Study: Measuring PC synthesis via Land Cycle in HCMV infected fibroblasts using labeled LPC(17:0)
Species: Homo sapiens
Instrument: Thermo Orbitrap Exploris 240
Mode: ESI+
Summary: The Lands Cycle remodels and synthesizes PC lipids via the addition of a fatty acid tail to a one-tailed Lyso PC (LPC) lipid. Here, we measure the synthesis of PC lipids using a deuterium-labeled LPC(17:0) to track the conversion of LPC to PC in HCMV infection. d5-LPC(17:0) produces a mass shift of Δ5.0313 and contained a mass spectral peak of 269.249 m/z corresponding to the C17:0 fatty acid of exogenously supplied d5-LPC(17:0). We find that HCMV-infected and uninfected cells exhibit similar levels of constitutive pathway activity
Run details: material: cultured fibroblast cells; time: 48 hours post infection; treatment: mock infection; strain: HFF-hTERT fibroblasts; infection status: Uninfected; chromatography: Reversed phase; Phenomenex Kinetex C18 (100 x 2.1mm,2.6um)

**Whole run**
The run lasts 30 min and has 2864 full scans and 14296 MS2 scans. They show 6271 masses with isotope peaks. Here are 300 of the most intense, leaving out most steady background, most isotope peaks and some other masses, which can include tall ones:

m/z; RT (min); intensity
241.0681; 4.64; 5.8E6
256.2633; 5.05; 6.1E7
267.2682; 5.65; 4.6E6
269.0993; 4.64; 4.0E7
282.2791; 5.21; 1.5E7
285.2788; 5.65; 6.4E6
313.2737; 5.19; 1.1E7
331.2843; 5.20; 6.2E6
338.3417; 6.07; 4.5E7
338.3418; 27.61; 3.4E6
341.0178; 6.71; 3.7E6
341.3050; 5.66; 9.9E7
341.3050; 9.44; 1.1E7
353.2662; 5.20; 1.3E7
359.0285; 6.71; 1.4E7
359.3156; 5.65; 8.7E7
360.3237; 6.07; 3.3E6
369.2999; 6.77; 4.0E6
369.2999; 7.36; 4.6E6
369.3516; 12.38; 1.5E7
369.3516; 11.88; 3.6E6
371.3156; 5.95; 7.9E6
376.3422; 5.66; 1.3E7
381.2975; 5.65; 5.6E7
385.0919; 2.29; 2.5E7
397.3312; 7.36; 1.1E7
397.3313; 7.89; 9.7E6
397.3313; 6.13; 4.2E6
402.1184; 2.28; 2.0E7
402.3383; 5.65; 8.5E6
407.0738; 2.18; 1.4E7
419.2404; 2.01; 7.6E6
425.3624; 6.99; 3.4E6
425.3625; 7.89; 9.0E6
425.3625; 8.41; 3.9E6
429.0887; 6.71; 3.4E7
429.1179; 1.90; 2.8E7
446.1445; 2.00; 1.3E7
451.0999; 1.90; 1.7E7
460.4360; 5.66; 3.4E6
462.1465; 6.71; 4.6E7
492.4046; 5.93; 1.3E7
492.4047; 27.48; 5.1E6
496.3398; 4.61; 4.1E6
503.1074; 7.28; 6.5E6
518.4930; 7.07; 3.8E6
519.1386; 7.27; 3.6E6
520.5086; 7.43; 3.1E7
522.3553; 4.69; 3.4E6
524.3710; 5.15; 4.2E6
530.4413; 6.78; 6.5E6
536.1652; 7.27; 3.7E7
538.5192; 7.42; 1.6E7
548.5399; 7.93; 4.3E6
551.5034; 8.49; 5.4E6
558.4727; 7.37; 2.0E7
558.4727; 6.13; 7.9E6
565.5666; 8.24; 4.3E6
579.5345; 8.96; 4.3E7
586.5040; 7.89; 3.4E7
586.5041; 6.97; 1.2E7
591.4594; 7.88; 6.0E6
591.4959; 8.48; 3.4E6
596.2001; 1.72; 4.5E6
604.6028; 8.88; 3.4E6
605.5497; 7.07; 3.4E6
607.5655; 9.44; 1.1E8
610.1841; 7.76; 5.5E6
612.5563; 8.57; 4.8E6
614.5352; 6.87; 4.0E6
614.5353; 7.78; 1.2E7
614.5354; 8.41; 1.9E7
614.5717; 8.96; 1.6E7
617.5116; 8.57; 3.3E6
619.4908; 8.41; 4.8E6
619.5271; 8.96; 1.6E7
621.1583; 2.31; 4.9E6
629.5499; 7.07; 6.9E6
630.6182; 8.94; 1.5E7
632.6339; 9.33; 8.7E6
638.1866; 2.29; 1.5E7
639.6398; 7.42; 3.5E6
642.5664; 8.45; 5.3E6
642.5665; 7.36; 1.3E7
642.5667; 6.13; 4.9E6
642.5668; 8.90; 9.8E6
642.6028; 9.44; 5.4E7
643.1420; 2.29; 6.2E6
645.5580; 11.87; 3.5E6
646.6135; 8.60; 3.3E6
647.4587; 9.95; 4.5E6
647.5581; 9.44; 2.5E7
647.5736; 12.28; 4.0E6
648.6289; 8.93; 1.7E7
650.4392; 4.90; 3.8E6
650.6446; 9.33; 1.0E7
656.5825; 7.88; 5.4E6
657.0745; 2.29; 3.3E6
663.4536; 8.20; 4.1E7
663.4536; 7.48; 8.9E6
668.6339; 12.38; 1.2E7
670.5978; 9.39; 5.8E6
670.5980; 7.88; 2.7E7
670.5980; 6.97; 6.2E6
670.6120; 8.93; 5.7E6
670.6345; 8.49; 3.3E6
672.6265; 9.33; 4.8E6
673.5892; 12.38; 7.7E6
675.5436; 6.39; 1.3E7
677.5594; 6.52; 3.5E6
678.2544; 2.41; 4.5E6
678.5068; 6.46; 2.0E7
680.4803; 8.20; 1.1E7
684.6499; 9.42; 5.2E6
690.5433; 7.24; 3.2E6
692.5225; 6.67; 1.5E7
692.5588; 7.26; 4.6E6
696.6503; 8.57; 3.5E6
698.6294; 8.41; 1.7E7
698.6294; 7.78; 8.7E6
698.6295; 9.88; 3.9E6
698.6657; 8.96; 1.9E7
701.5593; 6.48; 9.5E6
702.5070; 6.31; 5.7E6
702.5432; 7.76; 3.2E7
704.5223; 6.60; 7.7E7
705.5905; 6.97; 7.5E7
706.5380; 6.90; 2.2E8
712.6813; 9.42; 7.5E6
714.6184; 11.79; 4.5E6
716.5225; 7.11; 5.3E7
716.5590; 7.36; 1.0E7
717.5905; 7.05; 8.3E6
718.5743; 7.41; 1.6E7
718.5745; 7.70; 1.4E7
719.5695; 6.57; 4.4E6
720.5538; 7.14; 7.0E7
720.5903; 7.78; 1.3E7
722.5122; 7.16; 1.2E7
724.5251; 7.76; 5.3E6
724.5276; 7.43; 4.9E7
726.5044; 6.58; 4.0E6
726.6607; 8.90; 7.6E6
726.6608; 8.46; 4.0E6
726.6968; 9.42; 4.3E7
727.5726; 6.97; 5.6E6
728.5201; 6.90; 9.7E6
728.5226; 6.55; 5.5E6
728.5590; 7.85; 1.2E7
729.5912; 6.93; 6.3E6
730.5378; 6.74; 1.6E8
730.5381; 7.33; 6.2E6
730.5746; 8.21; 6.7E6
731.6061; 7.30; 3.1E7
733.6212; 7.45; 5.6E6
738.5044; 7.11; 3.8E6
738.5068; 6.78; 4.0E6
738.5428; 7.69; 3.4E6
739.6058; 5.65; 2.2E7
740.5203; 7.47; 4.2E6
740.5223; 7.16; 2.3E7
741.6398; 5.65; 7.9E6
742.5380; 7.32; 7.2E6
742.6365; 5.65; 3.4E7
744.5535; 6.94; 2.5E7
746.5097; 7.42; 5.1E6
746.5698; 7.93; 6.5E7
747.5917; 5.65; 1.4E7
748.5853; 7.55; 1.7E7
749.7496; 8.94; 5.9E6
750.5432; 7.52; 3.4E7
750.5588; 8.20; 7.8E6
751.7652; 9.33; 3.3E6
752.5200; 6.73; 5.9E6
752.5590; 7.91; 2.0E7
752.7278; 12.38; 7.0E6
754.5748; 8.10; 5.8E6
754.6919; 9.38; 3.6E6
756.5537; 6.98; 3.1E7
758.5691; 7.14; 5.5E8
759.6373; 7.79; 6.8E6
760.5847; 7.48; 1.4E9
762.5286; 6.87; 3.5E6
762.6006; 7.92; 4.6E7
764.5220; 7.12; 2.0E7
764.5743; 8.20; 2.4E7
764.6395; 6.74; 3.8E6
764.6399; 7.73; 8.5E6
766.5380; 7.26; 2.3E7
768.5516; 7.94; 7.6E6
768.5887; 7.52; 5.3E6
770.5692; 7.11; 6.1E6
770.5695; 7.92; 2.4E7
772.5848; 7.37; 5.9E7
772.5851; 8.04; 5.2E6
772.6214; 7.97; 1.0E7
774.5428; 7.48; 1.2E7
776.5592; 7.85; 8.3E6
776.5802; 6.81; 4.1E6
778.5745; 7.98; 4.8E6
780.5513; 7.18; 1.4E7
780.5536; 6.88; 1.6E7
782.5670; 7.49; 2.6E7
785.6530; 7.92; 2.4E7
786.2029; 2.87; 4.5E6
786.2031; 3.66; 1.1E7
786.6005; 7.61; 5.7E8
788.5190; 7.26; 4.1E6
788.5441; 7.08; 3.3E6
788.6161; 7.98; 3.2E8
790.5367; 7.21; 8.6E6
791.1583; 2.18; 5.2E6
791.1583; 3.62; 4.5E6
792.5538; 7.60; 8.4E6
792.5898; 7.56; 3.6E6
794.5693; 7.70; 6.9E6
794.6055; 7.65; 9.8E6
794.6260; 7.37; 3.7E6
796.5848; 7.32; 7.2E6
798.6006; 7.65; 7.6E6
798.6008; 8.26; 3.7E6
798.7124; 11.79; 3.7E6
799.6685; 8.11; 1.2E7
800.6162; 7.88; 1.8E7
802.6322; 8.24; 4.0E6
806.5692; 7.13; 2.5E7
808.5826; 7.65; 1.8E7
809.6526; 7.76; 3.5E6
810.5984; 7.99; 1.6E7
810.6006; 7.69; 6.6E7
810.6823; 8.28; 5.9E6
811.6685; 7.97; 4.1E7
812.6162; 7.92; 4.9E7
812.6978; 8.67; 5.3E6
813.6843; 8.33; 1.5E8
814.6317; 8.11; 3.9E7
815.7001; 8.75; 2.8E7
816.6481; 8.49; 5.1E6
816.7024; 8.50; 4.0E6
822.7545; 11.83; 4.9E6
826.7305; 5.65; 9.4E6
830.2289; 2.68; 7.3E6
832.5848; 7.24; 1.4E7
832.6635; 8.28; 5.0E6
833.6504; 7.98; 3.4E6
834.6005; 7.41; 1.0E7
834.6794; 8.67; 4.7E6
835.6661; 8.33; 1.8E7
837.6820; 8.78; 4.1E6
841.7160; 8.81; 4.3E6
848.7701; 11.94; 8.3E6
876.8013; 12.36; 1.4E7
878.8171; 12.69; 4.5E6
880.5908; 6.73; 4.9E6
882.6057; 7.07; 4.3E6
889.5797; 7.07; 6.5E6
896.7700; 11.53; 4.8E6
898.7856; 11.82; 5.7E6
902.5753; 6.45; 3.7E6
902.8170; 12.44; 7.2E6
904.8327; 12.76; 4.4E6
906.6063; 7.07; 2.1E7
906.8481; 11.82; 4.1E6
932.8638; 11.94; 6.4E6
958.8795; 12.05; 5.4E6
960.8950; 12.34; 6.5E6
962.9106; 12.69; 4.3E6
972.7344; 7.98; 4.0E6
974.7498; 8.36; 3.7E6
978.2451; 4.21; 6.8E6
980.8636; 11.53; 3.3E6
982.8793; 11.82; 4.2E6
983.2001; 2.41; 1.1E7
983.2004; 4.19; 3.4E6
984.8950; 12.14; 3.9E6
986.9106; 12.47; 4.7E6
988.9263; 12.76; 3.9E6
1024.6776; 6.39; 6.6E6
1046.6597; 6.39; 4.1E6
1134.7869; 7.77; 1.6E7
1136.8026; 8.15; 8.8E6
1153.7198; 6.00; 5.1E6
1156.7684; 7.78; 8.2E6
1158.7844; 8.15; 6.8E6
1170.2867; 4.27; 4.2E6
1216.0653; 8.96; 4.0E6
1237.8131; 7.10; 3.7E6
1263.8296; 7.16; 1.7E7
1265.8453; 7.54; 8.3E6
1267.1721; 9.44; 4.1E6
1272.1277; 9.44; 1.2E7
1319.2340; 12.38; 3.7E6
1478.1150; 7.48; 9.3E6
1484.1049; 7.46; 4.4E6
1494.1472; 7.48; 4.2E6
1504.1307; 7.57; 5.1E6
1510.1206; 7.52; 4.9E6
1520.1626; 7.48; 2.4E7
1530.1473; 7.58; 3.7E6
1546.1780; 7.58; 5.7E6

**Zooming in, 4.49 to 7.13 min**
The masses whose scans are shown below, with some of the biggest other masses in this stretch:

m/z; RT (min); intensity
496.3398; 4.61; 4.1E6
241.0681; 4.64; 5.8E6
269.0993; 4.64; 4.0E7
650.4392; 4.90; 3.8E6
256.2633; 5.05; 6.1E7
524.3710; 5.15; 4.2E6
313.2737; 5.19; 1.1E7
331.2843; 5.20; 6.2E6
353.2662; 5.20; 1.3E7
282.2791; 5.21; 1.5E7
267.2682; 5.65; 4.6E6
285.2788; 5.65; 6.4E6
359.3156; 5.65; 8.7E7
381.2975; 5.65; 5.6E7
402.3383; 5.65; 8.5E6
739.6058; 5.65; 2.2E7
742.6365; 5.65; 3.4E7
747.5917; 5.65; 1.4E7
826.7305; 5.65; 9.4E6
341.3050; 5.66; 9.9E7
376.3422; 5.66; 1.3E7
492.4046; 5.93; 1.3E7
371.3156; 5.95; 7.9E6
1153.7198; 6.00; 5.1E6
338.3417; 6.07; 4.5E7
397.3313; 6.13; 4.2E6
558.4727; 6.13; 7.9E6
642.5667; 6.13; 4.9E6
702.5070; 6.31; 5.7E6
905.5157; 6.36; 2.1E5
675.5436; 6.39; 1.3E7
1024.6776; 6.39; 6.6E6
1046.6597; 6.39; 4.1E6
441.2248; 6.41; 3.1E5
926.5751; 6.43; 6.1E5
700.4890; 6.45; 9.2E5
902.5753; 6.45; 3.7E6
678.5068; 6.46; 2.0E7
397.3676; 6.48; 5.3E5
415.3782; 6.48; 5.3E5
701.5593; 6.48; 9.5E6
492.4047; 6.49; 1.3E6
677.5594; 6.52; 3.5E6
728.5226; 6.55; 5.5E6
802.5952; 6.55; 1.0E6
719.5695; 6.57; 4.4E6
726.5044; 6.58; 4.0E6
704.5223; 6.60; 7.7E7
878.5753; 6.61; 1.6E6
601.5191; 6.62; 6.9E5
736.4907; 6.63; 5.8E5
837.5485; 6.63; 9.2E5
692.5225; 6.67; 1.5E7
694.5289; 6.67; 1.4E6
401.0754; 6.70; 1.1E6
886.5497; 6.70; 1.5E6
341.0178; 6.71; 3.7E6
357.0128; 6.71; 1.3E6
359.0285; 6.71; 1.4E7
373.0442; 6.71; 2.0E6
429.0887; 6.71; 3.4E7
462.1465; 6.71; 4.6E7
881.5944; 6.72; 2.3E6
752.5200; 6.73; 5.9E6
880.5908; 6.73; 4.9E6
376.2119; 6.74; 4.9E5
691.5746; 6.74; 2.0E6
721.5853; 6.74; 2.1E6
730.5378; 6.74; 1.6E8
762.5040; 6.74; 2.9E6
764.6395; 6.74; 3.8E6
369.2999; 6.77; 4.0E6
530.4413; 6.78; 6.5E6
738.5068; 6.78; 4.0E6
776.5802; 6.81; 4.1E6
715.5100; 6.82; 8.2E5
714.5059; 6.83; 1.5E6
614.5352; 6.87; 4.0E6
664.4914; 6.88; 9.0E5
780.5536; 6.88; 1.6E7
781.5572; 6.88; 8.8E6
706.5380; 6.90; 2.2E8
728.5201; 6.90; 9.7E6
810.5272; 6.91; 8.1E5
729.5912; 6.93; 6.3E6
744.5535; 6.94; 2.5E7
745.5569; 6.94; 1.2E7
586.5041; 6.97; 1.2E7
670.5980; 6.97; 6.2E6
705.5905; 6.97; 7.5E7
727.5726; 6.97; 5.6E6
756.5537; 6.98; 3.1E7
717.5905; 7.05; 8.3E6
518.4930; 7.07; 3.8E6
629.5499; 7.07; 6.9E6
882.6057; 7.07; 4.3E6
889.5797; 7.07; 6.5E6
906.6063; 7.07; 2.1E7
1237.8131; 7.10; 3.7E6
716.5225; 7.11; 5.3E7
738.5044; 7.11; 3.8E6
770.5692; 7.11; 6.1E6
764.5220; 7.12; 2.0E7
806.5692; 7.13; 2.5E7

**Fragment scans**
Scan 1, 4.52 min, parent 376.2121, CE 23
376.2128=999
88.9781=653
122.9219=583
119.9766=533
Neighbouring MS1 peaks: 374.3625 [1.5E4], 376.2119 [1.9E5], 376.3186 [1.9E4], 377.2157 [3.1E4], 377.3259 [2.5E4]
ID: Tentative composition C21H30NO5+. This scan alone may not settle the call.

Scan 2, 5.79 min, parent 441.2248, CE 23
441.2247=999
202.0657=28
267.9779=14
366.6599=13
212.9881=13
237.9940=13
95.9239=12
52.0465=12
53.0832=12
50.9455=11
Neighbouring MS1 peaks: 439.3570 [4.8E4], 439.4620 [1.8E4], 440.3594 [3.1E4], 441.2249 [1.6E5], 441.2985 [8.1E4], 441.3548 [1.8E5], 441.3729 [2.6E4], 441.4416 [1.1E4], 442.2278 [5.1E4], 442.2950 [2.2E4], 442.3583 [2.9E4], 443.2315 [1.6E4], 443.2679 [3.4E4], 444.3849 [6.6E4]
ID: Tentative composition C24H34NaO6+. This scan alone may not settle the call. The spectrum may be mixed.

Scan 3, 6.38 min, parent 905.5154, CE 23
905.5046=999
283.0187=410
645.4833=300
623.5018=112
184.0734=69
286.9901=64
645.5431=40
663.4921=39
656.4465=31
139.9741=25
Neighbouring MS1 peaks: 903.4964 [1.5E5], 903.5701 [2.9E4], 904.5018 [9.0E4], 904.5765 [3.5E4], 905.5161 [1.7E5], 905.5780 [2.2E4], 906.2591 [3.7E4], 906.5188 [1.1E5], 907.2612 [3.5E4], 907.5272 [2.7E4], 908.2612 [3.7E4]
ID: [M+Na]+ of PI 38:6, C47H79O13P.
Assigned peaks: 905.5046 precursor | 283.0187 C6H13NaO9P+

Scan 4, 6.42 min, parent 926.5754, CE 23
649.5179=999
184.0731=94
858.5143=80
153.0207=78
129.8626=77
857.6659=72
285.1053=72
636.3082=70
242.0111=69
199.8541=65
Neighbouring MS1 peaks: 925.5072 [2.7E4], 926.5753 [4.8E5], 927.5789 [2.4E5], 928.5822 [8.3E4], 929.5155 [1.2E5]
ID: PI 40:7, C49H81O13P, [M+NH4]+; phosphatidylinositol by its class-specific fragments.
Assigned peaks: 858.5143 C44H77NO13P+

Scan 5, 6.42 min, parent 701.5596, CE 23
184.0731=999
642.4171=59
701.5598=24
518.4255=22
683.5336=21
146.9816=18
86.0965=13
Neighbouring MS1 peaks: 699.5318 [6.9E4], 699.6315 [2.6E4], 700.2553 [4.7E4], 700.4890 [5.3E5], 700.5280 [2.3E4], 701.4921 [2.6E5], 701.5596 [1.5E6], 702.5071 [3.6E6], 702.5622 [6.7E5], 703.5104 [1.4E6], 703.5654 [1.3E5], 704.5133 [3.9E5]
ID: Lipid: SM 34:2;O2 (C39H77N2O6P, [M+H]+). Sum composition; the individual chains are not resolved.
Assigned peaks: 701.5598 precursor | 184.0731 C5H15NO4P+

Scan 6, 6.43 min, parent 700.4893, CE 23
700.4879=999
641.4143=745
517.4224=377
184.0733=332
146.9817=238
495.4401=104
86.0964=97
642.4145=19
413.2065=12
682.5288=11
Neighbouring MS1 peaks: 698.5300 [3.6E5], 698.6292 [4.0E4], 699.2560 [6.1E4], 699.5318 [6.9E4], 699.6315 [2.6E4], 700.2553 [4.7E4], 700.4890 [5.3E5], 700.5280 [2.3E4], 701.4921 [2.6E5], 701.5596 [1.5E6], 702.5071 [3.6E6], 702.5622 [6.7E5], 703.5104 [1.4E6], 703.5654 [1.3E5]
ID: Tentative: PC 28:0 (C36H72NO8P, [M+Na]+). Only the total of carbons and double bonds is known. Class: phosphatidylcholine.
Assigned peaks: 700.4879 precursor | 641.4143 C33H63NaO8P+ | 517.4224 C31H58NaO4+ | 495.4401 C31H59O4+ | 413.2065 C19H35NaO6P+ | 146.9817 C2H5NaO4P+ | 86.0964 C5H12N+

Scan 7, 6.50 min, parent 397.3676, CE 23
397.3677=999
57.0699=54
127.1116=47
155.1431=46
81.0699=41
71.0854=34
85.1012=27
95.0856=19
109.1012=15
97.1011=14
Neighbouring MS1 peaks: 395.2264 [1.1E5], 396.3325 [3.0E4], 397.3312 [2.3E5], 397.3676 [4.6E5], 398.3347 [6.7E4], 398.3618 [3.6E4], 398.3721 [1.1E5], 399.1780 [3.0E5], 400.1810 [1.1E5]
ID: Composition C25H49O3+; not identified further. Class: Glycerolipids.
Assigned peaks: 397.3677 precursor | 155.1431 C10H19O+ | 127.1116 C8H15O+ | 109.1012 C8H13+ | 97.1011 C7H13+ | 95.0856 C7H11+ | 85.1012 C6H13+ | 81.0699 C6H9+ | 71.0854 C5H11+ | 57.0699 C4H9+

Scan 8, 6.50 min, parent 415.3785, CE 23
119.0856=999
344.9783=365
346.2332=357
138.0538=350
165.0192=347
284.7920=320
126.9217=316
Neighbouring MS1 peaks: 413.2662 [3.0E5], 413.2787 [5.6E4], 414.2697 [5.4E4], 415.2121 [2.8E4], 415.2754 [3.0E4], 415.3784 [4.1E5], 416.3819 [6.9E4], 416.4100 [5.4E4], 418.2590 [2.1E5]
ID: Tentative composition C25H51O4+. This ion alone may not settle the call.

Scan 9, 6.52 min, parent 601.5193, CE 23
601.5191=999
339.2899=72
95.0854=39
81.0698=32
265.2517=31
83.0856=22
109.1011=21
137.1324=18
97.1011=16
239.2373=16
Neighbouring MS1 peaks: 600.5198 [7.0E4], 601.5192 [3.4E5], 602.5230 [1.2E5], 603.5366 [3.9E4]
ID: Composition C39H69O4+; not identified further. Class: Glycerolipids.
Assigned peaks: 601.5191 precursor | 339.2899 C21H39O3+ | 265.2517 C18H33O+ | 239.2373 C16H31O+ | 137.1324 C10H17+ | 109.1011 C8H13+ | 97.1011 C7H13+ | 95.0854 C7H11+ | 83.0856 C6H11+ | 81.0698 C6H9+

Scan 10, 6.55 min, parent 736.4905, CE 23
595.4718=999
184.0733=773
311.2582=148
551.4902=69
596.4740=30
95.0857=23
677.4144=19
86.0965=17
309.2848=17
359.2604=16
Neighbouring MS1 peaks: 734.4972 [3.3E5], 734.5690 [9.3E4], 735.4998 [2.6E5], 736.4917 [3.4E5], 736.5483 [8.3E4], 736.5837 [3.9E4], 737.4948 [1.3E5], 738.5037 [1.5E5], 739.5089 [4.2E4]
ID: Composition C41H71NO8P+; not identified further. Class: Glycerophospholipids.
Assigned peaks: 595.4718 C39H63O4+ | 311.2582 C19H35O3+ | 184.0733 C5H15NO4P+

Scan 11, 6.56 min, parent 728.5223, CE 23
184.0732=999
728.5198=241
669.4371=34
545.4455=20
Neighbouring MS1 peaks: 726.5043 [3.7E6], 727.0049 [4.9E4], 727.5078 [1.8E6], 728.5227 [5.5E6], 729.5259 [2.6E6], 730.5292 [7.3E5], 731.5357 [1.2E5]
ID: [M+H]+ of PC 32:3, C40H74NO8P.
Assigned peaks: 728.5198 precursor | 184.0732 C5H15NO4P+

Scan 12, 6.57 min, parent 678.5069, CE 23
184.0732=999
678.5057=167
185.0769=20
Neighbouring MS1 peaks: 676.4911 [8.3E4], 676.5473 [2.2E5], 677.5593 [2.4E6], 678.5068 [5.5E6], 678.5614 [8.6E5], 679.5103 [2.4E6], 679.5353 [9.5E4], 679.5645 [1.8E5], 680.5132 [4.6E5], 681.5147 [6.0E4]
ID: Elutes with scan 6, and together they fit one molecule, C36H72NO8P, as [M+Na]+ there and [M+H]+ here. [M+H]+ of PC 28:0, C36H72NO8P.
Assigned peaks: 678.5057 precursor | 184.0732 C5H15NO4P+

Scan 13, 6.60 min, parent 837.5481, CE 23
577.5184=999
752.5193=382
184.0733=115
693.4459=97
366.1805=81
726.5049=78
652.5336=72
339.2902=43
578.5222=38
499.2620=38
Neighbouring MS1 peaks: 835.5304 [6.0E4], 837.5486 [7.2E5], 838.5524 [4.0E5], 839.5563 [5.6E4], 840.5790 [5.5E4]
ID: Ion C43H82O13P+, likely [M+H]+ of C43H81O13P; structure open. Class: Glycerophospholipids.
Assigned peaks: 577.5184 C37H69O4+ | 339.2902 C21H39O3+

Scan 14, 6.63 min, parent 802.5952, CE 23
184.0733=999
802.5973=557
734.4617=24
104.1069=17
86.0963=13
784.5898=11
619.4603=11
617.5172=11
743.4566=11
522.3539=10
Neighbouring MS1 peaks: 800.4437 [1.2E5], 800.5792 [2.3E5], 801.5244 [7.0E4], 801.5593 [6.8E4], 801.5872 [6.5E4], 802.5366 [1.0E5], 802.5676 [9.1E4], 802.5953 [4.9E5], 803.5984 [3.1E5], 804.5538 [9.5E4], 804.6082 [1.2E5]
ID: Probably PC 36:2;O, C44H84NO9P, as [M+H]+.
Assigned peaks: 802.5973 precursor | 184.0733 C5H15NO4P+

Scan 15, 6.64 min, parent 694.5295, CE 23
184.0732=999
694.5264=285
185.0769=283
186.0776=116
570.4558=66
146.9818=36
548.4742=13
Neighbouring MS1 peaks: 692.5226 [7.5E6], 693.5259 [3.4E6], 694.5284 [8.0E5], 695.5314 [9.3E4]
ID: [M+H]+ of PC 29:0, C37H74NO8P. The selected precursor is its M+2 isotope peak.

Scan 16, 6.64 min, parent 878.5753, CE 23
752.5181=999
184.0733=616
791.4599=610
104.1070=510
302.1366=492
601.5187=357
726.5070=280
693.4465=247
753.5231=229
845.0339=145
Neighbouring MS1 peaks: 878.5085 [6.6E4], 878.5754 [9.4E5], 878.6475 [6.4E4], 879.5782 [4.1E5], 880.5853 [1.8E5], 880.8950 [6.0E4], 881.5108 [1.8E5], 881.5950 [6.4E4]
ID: Tentative composition C45H85NO13P+. This ion alone may not settle the call.
Assigned peaks: 726.5070 C40H73NO8P+ | 601.5187 C39H69O4+ | 302.1366 C10H25NO7P+ | 184.0733 C5H15NO4P+

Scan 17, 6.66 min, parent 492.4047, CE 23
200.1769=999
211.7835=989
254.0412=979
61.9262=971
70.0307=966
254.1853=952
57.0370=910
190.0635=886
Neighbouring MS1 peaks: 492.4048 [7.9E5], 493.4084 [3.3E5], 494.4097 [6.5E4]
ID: Tentative composition C30H54NO4+. This scan alone may not settle the call. Much of the strong signal is not assigned to this ion.

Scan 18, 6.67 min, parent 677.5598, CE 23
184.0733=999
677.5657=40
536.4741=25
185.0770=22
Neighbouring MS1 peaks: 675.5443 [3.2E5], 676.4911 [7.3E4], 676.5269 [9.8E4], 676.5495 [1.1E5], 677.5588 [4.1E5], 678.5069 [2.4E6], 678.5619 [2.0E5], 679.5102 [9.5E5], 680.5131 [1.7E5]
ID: Probably SM 32:0;O2, C37H77N2O6P, as [M+H]+.
Assigned peaks: 677.5657 precursor | 184.0733 C5H15NO4P+

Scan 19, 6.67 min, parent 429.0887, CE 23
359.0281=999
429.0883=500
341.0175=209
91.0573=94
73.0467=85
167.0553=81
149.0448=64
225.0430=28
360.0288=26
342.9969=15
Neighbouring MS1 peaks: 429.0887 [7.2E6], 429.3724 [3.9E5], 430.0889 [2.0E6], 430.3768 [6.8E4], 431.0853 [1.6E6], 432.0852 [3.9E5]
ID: Likely siloxane background ion.

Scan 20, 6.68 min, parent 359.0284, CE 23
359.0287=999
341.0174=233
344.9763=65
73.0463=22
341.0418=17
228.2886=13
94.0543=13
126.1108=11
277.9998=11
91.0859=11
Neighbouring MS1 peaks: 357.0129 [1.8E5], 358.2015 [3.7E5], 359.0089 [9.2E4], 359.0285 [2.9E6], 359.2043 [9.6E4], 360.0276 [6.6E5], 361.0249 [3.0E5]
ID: Likely siloxane background ion.

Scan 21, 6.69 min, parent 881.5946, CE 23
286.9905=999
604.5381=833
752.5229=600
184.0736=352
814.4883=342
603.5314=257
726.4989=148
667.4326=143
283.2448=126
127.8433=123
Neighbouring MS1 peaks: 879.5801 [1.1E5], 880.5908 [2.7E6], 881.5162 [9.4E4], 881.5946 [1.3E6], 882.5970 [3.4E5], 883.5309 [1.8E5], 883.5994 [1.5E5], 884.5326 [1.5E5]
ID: Tentative composition C45H87NO13P+. The selected precursor is its M+1 isotope peak.

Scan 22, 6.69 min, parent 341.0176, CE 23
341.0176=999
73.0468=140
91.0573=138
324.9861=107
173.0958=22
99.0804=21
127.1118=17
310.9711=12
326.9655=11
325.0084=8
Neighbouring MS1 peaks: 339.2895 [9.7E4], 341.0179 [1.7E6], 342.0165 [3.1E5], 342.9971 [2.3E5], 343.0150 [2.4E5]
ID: No confident match or formula.

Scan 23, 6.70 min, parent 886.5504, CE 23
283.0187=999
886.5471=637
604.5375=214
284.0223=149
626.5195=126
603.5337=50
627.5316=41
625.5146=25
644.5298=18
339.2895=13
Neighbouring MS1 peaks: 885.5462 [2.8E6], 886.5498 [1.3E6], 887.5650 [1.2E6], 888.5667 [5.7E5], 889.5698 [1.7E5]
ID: Probably PI 36:2, C45H83O13P, as [M+Na]+. The selected precursor is its M+1 isotope peak.

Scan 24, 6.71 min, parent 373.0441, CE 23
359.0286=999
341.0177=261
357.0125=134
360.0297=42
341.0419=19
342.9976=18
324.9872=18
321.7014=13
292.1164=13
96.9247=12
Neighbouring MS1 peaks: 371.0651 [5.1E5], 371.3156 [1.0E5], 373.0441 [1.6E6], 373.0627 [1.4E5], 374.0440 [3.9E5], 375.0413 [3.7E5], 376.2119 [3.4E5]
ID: Likely siloxane background ion.

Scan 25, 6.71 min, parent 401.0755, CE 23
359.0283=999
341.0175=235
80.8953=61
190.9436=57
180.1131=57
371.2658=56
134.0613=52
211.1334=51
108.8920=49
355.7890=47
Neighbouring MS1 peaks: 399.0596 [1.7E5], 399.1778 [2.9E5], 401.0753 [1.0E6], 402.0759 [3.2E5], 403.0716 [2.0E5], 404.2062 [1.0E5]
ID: Likely siloxane background ion.

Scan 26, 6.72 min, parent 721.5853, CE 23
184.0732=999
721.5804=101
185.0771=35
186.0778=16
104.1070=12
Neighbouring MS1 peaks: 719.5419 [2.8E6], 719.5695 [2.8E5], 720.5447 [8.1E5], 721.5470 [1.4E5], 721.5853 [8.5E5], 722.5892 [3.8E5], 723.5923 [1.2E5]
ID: Ion C39H82N2O7P+, likely [M+H]+ of C39H81N2O7P; structure open.
Assigned peaks: 721.5804 precursor | 184.0732 C5H15NO4P+

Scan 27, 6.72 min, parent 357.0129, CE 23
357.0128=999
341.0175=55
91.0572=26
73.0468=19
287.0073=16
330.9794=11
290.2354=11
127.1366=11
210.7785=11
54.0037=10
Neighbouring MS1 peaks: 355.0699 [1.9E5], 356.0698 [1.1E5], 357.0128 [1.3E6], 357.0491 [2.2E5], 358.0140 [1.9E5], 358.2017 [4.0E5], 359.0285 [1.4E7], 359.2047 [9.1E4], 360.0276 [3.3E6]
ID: Likely siloxane background ion.

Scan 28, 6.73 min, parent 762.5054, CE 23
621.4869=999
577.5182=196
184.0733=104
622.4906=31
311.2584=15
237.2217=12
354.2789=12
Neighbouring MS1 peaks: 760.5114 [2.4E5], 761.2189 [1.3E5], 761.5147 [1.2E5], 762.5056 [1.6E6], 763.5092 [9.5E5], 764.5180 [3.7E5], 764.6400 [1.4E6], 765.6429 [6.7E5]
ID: Tentative composition C43H73NO8P+. Class: Glycerophospholipids.
Assigned peaks: 621.4869 C41H65O4+ | 577.5182 C37H69O4+ | 184.0733 C5H15NO4P+

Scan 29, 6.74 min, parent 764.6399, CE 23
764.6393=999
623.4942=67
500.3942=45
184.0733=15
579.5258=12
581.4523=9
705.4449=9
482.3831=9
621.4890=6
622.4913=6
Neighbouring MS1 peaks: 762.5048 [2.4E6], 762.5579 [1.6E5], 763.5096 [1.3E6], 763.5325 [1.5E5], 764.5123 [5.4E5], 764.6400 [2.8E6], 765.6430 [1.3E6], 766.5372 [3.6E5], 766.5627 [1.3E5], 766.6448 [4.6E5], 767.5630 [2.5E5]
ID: Tentative composition C46H86NO7+. This spectrum alone may not be enough to confirm it.

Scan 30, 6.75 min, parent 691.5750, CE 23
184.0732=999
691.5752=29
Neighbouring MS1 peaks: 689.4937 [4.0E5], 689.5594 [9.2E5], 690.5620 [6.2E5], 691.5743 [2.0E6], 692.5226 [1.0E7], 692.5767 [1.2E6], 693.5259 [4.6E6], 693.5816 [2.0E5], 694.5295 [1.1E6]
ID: Ion C38H80N2O6P+, likely [M+H]+ of C38H79N2O6P; structure open. Class: Sphingolipids. This scan alone may not settle the call.
Assigned peaks: 691.5752 precursor | 184.0732 C5H15NO4P+

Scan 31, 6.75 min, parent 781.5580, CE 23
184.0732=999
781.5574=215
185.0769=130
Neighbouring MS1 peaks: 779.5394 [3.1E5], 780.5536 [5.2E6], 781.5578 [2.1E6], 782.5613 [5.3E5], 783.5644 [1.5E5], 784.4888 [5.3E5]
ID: A weak lead: PC 36:5, C44H78NO8P, [M+H]+. The selected precursor is its M+1 isotope peak.

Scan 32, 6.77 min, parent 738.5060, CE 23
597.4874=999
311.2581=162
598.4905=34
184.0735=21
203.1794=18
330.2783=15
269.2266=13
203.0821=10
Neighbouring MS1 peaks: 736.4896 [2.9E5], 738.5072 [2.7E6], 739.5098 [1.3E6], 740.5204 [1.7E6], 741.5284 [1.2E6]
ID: [M+H]+ of PE 36:5, C41H72NO8P (rule-based lipid annotation). Sum composition; the individual chains are not resolved.
Assigned peaks: 597.4874 C39H65O4+ | 311.2581 C19H35O3+

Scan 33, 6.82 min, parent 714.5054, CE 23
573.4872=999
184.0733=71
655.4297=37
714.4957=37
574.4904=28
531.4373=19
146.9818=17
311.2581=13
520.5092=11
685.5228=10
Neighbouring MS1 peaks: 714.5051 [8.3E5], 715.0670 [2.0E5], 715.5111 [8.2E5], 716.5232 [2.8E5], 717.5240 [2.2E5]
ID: Precursor loses C2H8NO4P to 573.4872.

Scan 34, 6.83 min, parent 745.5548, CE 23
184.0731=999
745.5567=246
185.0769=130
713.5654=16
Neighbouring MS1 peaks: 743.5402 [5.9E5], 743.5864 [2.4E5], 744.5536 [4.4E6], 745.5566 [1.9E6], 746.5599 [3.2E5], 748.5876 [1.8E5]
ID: Tentative composition C41H79NO8P+.

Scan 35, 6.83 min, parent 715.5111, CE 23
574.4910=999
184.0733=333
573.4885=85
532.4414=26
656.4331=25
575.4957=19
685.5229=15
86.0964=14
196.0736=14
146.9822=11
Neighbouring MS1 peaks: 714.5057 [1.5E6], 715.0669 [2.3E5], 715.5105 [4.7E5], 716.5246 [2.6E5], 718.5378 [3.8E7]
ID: Tentative composition C39H73NO8P+. The selected precursor is its M+1 isotope peak.

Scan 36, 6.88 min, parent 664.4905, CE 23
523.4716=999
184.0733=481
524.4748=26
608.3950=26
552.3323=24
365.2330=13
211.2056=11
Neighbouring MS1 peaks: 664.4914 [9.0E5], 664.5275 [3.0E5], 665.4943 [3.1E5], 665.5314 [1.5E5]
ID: Composition C35H71NO8P+; not identified further. Class: Glycerophospholipids.
Assigned peaks: 523.4716 C33H63O4+ | 184.0733 C5H15NO4P+

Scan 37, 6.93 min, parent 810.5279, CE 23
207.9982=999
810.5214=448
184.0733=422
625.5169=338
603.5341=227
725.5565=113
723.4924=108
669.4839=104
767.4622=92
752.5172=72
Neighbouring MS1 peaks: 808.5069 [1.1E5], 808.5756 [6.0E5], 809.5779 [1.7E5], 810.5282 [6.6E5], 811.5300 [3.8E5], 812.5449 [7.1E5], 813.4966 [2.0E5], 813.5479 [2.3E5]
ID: [M+H]+ of PS 38:5, C44H76NO10P (rule-based lipid annotation).
Assigned peaks: 810.5214 precursor | 669.4839 C38H70O7P+ | 603.5341 C39H71O4+

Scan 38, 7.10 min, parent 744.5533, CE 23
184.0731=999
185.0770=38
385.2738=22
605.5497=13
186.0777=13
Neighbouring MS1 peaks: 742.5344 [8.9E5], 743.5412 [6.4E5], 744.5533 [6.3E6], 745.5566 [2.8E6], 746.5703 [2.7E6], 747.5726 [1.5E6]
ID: Composition C41H79NO8P+; not identified further. Class: Glycerophospholipids.
Assigned peaks: 184.0731 C5H15NO4P+

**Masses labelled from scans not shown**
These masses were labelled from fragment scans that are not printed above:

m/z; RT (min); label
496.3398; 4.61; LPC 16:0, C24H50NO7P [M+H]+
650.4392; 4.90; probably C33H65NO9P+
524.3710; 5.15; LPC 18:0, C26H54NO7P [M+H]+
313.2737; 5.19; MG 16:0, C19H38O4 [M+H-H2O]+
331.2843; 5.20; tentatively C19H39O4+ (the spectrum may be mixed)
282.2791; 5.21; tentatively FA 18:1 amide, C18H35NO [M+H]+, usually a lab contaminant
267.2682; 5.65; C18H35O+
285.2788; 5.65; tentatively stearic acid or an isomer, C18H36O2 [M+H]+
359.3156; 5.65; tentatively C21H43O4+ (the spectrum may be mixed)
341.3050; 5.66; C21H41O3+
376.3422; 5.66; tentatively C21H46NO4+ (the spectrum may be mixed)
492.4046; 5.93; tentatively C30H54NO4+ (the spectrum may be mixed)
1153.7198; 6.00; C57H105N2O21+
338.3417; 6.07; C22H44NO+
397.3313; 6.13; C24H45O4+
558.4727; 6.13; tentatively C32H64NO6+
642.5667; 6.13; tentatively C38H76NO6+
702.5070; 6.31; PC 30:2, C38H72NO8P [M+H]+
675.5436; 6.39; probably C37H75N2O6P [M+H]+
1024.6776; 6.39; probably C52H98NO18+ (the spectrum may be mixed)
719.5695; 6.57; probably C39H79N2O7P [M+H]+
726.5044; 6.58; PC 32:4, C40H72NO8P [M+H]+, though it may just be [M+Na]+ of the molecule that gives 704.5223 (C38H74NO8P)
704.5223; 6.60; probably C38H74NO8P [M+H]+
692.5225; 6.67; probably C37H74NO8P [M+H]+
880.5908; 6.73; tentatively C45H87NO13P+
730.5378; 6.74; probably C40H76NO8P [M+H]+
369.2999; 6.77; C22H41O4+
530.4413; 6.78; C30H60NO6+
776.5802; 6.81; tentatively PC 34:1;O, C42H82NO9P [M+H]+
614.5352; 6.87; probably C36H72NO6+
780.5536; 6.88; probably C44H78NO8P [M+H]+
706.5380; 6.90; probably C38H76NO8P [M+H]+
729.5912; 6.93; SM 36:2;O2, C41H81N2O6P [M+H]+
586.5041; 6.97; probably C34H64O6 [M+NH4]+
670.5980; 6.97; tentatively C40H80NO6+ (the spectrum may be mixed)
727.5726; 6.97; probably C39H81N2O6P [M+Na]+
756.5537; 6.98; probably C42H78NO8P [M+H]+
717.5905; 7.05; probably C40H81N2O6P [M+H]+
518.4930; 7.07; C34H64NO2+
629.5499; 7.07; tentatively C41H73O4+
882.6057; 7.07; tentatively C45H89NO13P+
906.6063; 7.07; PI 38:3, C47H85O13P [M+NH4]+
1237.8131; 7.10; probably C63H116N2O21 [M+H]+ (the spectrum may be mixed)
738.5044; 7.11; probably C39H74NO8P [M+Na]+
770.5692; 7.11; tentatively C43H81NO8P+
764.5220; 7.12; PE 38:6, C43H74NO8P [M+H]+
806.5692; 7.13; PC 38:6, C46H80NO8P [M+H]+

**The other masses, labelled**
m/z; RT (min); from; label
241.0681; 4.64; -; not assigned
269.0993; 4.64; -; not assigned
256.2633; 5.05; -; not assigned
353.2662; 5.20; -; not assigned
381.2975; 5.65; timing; probably [M+Na]+ of the molecule that gives 359.3156 (tentatively C21H42O4)
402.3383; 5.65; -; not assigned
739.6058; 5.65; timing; probably [2M+Na]+ of the molecule that gives 359.3156 (tentatively C21H42O4)
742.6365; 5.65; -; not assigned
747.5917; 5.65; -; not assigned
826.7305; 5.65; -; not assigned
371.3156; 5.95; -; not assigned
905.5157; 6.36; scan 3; PI 38:6, C47H79O13P [M+Na]+
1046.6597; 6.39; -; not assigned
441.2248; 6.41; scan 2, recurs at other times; tentatively C24H34NaO6+ (the spectrum may be mixed) (perhaps background, or a peak's tail)
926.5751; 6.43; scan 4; PI 40:7, C49H81O13P [M+NH4]+
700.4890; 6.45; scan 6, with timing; probably [M+Na]+ of the molecule that gives 678.5068 (PC 28:0)
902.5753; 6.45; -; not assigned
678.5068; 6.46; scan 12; PC 28:0, C36H72NO8P [M+H]+
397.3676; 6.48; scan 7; C25H49O3+
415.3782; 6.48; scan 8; tentatively C25H51O4+
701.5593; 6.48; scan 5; SM 34:2;O2, C39H77N2O6P [M+H]+
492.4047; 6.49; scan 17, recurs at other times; tentatively C30H54NO4+ (the spectrum may be mixed) (perhaps background, or a peak's tail)
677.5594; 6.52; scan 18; likely SM 32:0;O2, C37H77N2O6P [M+H]+
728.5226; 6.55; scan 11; PC 32:3, C40H74NO8P [M+H]+
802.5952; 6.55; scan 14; likely PC 36:2;O, C44H84NO9P [M+H]+
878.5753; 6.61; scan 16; tentatively C45H85NO13P+
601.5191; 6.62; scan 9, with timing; C39H69O4+, probably an in-source fragment of the molecule that gives 878.5753 (tentatively C45H85NO13P+)
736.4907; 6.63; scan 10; C41H71NO8P+
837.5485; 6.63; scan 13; probably C43H81O13P [M+H]+
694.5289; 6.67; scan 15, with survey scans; probably an isotope peak of 692.5225
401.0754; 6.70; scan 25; probably a siloxane background ion
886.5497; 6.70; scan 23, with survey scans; probably an isotope peak of 885.5461
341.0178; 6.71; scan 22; not assigned
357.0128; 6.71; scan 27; probably a siloxane background ion
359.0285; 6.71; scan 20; probably a siloxane background ion
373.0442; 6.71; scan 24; probably a siloxane background ion
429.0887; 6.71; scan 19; probably a siloxane background ion
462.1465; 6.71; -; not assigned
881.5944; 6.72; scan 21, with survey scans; probably an isotope peak of 880.5908
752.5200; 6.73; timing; probably [M+Na]+ of the molecule that gives 730.5378 (C40H76NO8P)
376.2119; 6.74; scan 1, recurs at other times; tentatively C21H30NO5+ (perhaps background, or a peak's tail)
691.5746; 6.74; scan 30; probably C38H79N2O6P [M+H]+
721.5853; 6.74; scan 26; probably C39H81N2O7P [M+H]+
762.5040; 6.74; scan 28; tentatively C43H73NO8P+
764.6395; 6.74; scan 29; tentatively C46H86NO7+
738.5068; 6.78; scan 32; PE 36:5, C41H72NO8P [M+H]+
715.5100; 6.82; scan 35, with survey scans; probably an isotope peak of 714.5059
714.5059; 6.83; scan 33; not assigned
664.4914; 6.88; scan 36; C35H71NO8P+
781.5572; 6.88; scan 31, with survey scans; probably an isotope peak of 780.5536
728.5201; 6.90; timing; probably [M+Na]+ of the molecule that gives 706.5380 (C38H76NO8P)
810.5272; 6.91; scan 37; PS 38:5, C44H76NO10P [M+H]+
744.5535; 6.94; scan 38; C41H79NO8P+
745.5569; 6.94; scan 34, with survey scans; probably an isotope peak of 744.5535
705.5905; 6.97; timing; probably [M+H]+ of the molecule that gives 727.5726 (C39H81N2O6P)
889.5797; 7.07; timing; probably [M+H]+ of the molecule that gives 906.6063 (PI 38:3)
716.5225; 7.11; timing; probably [M+H]+ of the molecule that gives 738.5044 (C39H74NO8P)

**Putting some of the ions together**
- At 5.65 min, 3 masses probably come from one molecule, C21H42O4: 359.3156 [M+H]+, 381.2975 [M+Na]+ and 739.6058 [2M+Na]+.
- At 6.46 min, 2 masses probably come from one molecule, PC 28:0 (C36H72NO8P): 678.5068 [M+H]+ and 700.4890 [M+Na]+.
- At 6.74 min, 2 masses probably come from one molecule, C40H76NO8P: 730.5378 [M+H]+ and 752.5200 [M+Na]+.
- At 6.90 min, 2 masses probably come from one molecule, C38H76NO8P: 706.5380 [M+H]+ and 728.5201 [M+Na]+.
- At 6.97 min, 2 masses probably come from one molecule, C39H81N2O6P: 727.5726 [M+Na]+ and 705.5905 [M+H]+.
- At 7.07 min, 2 masses probably come from one molecule, PI 38:3 (C47H85O13P): 906.6063 [M+NH4]+ and 889.5797 [M+H]+.
- At 7.11 min, 2 masses probably come from one molecule, C39H74NO8P: 738.5044 [M+Na]+ and 716.5225 [M+H]+.